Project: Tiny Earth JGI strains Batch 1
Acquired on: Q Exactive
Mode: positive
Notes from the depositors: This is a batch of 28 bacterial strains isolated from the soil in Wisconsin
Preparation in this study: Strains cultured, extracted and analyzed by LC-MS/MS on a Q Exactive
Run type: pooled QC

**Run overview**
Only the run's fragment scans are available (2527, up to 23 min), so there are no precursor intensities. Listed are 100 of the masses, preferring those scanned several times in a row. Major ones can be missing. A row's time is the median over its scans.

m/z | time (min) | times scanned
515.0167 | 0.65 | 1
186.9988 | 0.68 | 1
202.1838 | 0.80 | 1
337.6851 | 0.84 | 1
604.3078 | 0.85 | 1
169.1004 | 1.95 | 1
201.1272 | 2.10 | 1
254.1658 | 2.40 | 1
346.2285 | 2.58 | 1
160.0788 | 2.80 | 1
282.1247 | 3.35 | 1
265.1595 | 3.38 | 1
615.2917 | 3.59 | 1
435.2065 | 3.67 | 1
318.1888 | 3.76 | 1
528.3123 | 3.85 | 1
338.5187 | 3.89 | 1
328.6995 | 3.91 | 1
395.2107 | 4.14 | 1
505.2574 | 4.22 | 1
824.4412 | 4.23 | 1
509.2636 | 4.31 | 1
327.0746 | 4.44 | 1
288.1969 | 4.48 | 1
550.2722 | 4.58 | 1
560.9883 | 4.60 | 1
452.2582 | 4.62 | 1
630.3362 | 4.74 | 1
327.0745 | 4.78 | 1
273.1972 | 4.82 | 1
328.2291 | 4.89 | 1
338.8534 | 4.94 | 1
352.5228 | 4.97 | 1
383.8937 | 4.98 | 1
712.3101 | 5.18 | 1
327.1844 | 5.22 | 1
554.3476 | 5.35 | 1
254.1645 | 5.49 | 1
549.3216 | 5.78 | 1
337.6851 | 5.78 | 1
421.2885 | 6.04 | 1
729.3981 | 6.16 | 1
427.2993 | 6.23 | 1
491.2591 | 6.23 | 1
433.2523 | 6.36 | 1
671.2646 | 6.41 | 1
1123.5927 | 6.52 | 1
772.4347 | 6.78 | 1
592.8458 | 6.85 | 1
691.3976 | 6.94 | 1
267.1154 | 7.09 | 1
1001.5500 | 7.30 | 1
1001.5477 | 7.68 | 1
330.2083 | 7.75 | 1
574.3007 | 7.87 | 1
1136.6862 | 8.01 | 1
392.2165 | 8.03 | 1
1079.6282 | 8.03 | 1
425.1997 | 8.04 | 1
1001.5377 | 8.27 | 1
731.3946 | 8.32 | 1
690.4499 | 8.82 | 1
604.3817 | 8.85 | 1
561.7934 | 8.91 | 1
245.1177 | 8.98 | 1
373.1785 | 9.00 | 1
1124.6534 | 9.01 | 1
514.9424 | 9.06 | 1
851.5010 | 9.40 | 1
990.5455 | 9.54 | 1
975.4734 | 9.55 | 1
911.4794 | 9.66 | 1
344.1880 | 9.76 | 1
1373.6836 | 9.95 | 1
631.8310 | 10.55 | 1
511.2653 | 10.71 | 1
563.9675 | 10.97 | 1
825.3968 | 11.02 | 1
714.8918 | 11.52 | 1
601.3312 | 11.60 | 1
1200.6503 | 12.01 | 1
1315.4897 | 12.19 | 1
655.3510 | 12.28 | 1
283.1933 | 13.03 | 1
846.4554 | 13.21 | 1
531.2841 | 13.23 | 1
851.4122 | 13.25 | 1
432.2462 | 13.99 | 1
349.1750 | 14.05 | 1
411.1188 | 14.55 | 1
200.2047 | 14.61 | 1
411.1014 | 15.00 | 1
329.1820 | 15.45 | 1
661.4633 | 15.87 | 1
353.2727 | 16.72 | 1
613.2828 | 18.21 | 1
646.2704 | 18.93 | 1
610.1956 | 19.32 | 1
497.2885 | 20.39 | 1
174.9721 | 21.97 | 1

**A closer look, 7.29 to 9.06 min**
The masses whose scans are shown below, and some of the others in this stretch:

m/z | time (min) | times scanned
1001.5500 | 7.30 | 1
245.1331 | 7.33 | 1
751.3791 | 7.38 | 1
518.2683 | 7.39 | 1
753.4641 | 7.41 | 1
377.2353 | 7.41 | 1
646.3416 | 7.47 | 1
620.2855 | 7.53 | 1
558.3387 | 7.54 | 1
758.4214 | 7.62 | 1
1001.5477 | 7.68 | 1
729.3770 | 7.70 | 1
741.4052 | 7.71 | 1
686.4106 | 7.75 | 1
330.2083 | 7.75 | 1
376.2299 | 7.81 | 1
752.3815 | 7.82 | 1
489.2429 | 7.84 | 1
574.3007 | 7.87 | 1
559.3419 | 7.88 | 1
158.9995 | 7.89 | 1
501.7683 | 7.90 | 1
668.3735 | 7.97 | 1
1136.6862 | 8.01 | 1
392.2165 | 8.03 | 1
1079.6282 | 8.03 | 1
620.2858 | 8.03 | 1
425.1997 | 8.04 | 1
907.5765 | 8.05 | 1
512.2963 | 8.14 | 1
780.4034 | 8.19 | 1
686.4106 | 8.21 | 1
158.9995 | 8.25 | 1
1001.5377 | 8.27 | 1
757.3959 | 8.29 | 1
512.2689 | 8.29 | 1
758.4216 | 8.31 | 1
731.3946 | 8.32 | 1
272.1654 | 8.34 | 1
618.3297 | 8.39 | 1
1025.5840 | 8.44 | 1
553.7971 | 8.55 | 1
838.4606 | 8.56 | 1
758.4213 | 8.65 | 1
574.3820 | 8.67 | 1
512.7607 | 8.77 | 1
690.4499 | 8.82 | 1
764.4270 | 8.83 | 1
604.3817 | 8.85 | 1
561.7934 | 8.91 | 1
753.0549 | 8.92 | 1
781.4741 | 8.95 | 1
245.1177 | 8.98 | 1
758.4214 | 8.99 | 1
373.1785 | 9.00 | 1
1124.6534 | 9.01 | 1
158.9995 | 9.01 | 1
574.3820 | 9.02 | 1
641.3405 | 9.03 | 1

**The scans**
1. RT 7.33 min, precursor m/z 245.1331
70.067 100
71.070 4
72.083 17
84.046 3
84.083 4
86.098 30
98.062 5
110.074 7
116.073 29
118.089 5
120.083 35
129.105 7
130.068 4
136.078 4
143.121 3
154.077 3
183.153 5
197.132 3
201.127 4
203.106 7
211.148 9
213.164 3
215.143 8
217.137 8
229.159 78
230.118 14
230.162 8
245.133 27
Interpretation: Ion formula probably C10H18N3O4+. What was isolated is the M+1 isotope of that ion.

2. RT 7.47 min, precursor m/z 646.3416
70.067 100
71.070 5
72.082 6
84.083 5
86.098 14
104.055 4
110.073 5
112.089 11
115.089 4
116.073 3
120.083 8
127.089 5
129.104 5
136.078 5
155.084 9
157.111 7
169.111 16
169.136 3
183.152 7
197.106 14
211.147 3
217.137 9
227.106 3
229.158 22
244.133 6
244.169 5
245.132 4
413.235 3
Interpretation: Ion formula probably C27H48N7O11+. This spectrum alone may not be enough to confirm it. Some main peaks are unassigned, so the spectrum may be mixed.

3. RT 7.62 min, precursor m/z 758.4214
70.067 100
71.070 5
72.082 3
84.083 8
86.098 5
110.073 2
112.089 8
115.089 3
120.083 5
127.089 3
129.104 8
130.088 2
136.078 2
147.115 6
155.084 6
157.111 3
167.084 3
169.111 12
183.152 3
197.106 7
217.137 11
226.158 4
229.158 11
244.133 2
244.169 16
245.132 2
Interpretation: Ion formula probably C36H56N9O9+. This ion alone may not settle the call. Some main peaks are unassigned, so the spectrum may be mixed.

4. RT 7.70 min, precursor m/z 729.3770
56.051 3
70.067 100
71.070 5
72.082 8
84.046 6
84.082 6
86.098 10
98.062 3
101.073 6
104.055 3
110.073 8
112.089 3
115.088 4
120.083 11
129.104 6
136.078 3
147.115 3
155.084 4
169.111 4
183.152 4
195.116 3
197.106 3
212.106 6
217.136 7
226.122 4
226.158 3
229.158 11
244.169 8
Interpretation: Ion formula probably C35H53N8O7S+. Some main peaks are unassigned, so the spectrum may be mixed.

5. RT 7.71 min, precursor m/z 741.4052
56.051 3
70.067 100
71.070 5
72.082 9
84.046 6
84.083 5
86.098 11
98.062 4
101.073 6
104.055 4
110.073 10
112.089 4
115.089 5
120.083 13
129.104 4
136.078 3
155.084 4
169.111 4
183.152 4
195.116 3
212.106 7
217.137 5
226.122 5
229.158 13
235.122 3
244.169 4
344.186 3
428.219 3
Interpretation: Ion formula probably C34H57N6O12+. This spectrum alone may not be enough to confirm it. Some main peaks are unassigned, so the spectrum may be mixed.

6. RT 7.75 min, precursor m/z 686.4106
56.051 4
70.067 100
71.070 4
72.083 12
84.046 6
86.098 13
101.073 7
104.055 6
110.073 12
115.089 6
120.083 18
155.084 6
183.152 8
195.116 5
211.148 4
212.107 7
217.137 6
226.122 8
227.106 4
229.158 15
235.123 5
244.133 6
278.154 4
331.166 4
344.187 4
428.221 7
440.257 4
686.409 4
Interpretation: Ion formula probably C31H56N7O10+. This ion alone may not settle the call. Some main peaks are unassigned, so the spectrum may be mixed.

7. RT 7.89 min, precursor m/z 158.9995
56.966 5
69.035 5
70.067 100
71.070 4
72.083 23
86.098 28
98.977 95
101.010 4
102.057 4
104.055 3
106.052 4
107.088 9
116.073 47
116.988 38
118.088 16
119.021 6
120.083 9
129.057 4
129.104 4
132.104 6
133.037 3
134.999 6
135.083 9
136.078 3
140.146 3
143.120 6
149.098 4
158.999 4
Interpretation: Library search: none. Formula: undetermined. Losses from the precursor: C2H2O to 116.988, C2H4O2 to 98.977.

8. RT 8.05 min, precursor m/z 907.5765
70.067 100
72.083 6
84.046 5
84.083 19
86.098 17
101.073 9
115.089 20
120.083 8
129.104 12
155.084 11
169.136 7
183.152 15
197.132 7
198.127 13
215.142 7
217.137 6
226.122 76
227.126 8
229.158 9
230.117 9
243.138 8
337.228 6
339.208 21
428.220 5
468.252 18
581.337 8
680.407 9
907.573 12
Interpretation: Ion formula probably C46H79N6O12+. This ion alone may not settle the call. Some main peaks are unassigned, so the spectrum may be mixed.

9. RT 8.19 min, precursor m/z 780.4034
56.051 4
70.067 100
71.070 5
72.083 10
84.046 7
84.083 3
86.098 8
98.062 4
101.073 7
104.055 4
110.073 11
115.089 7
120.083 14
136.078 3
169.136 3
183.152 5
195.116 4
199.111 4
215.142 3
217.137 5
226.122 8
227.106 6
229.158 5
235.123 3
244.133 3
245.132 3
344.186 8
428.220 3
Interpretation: Ion formula probably C36H55N9NaO9+. This ion alone may not settle the call. Some main peaks are unassigned, so the spectrum may be mixed.

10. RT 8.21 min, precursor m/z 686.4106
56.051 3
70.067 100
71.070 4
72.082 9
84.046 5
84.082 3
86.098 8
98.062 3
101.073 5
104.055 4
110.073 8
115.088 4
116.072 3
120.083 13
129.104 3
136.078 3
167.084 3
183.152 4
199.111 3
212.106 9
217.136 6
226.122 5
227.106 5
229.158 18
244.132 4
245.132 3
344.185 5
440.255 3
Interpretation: Ion formula probably C31H56N7O10+. This ion alone may not settle the call. Some main peaks are unassigned, so the spectrum may be mixed.

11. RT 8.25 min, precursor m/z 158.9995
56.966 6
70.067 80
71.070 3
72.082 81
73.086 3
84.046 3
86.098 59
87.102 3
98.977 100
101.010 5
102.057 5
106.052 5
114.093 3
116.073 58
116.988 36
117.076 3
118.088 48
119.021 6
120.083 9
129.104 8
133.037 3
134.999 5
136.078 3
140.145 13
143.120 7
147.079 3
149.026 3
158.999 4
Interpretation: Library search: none. Formula: undetermined. Losses from the precursor: C2H2O to 116.988, C2H4O2 to 98.977.

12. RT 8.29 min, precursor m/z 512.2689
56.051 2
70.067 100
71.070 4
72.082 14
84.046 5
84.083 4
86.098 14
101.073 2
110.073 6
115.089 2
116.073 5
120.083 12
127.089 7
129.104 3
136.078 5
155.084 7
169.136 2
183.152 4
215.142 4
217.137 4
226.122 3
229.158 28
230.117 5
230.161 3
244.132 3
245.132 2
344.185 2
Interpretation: Ion formula probably C26H42NO7S+. This spectrum alone may not be enough to confirm it. Some main peaks are unassigned, so the spectrum may be mixed.

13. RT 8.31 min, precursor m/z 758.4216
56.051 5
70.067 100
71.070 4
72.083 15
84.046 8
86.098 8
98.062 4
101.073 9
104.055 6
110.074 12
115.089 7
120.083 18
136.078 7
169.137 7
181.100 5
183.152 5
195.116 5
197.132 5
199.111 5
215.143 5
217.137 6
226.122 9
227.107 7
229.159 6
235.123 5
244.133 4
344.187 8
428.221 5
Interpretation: Ion formula C36H56N9O9+; adduct and structure open. This ion alone may not settle the call. Some main peaks are unassigned, so the spectrum may be mixed.

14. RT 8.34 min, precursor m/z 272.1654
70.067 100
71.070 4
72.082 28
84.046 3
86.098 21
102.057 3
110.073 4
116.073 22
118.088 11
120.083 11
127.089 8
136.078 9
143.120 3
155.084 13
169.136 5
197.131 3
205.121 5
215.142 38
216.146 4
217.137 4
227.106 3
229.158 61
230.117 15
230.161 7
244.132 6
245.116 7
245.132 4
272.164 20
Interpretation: Ion formula probably C17H22NO2+. This spectrum alone may not be enough to confirm it. Some main peaks are unassigned, so the spectrum may be mixed.

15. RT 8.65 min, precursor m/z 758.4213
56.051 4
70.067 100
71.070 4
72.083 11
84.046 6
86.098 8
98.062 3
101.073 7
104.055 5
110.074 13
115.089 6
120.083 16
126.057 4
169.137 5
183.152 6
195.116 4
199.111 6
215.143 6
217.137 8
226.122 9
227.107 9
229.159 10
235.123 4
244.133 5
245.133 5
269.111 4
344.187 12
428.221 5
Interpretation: Ion formula C36H56N9O9+; adduct and structure open. This ion alone may not settle the call. Some main peaks are unassigned, so the spectrum may be mixed.

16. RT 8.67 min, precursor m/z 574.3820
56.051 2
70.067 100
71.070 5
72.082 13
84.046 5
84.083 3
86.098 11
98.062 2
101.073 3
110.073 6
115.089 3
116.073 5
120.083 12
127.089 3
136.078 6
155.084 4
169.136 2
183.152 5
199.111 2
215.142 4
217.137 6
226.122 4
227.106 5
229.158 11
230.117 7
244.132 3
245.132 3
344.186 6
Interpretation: Ion formula probably C26H56NO12+. This spectrum alone may not be enough to confirm it. Some main peaks are unassigned, so the spectrum may be mixed.

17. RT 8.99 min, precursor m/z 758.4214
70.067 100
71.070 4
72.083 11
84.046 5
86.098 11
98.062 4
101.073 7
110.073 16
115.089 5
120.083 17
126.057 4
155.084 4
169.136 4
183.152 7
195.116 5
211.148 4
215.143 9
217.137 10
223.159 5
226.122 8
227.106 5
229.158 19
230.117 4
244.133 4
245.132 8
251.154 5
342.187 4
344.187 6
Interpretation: Ion formula probably C36H56N9O9+. This ion alone may not settle the call. Some main peaks are unassigned, so the spectrum may be mixed.

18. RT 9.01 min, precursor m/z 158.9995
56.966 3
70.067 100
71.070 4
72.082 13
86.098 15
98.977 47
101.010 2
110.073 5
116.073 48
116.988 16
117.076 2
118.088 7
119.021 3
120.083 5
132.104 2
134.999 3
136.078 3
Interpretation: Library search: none. Formula: undetermined. Losses from the precursor: C2H2O to 116.988, C2H4O2 to 98.977.

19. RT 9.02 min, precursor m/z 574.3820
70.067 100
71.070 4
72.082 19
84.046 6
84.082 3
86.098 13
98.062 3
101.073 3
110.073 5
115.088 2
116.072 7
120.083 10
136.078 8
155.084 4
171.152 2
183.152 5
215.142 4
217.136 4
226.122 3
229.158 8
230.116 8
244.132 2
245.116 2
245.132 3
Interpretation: Ion formula probably C26H56NO12+. This spectrum alone may not be enough to confirm it. Some main peaks are unassigned, so the spectrum may be mixed.

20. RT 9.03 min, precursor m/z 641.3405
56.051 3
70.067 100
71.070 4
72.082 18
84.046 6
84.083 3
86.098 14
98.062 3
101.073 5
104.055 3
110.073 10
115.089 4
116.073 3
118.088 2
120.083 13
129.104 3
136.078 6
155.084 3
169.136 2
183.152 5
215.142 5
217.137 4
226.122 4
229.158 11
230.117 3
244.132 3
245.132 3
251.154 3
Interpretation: Ion formula probably C29H46N8NaO7+. This ion alone may not settle the call. Some main peaks are unassigned, so the spectrum may be mixed.

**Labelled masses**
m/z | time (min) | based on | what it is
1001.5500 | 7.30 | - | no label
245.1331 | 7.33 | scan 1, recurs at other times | perhaps an isotope peak of C10H18N3O4+ (perhaps background, or a peak's tail)
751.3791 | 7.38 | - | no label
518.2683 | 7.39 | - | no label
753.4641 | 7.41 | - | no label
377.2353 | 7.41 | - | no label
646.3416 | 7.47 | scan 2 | tentatively C27H48N7O11+ (the spectrum may be mixed)
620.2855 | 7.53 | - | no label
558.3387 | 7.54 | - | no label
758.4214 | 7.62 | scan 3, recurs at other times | tentatively C36H56N9O9+ (the spectrum may be mixed) (perhaps background, or a peak's tail)
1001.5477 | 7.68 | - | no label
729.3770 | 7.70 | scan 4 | tentatively C35H53N8O7S+ (the spectrum may be mixed)
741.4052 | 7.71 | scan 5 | tentatively C34H57N6O12+ (the spectrum may be mixed)
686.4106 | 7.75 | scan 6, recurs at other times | tentatively C31H56N7O10+ (the spectrum may be mixed) (perhaps background, or a peak's tail)
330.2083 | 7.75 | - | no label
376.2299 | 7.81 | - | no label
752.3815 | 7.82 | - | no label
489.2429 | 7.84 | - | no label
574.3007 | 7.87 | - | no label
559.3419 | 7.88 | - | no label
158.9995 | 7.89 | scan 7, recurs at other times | no label (perhaps background, or a peak's tail)
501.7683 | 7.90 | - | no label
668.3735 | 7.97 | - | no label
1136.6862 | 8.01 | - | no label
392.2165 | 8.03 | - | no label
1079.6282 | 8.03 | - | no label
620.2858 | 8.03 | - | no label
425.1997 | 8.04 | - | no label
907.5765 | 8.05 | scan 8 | tentatively C46H79N6O12+ (the spectrum may be mixed)
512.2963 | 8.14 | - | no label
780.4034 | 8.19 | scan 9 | tentatively C36H55N9NaO9+ (the spectrum may be mixed)
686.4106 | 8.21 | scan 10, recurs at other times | tentatively C31H56N7O10+ (the spectrum may be mixed) (perhaps background, or a peak's tail)
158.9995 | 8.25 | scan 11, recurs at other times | no label (perhaps background, or a peak's tail)
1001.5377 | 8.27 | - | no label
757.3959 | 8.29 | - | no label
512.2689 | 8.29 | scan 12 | tentatively C26H42NO7S+ (the spectrum may be mixed)
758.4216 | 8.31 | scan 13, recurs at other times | probably C36H56N9O9+ (the spectrum may be mixed) (perhaps background, or a peak's tail)
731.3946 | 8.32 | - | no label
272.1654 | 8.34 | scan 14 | tentatively C17H22NO2+ (the spectrum may be mixed)
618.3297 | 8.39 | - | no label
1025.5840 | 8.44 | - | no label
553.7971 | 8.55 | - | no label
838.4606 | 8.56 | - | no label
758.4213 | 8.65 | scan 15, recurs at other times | probably C36H56N9O9+ (the spectrum may be mixed) (perhaps background, or a peak's tail)
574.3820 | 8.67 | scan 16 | tentatively C26H56NO12+ (the spectrum may be mixed)
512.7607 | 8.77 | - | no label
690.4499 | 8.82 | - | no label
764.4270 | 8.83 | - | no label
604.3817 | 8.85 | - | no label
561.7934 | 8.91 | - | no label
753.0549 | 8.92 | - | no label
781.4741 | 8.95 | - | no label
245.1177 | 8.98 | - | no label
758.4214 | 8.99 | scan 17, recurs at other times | tentatively C36H56N9O9+ (the spectrum may be mixed) (perhaps background, or a peak's tail)
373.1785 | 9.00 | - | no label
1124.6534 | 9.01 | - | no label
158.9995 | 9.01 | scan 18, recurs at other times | no label (perhaps background, or a peak's tail)
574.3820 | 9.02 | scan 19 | tentatively C26H56NO12+ (the spectrum may be mixed)
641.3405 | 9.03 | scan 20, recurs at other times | tentatively C29H46N8NaO7+ (the spectrum may be mixed) (perhaps background, or a peak's tail)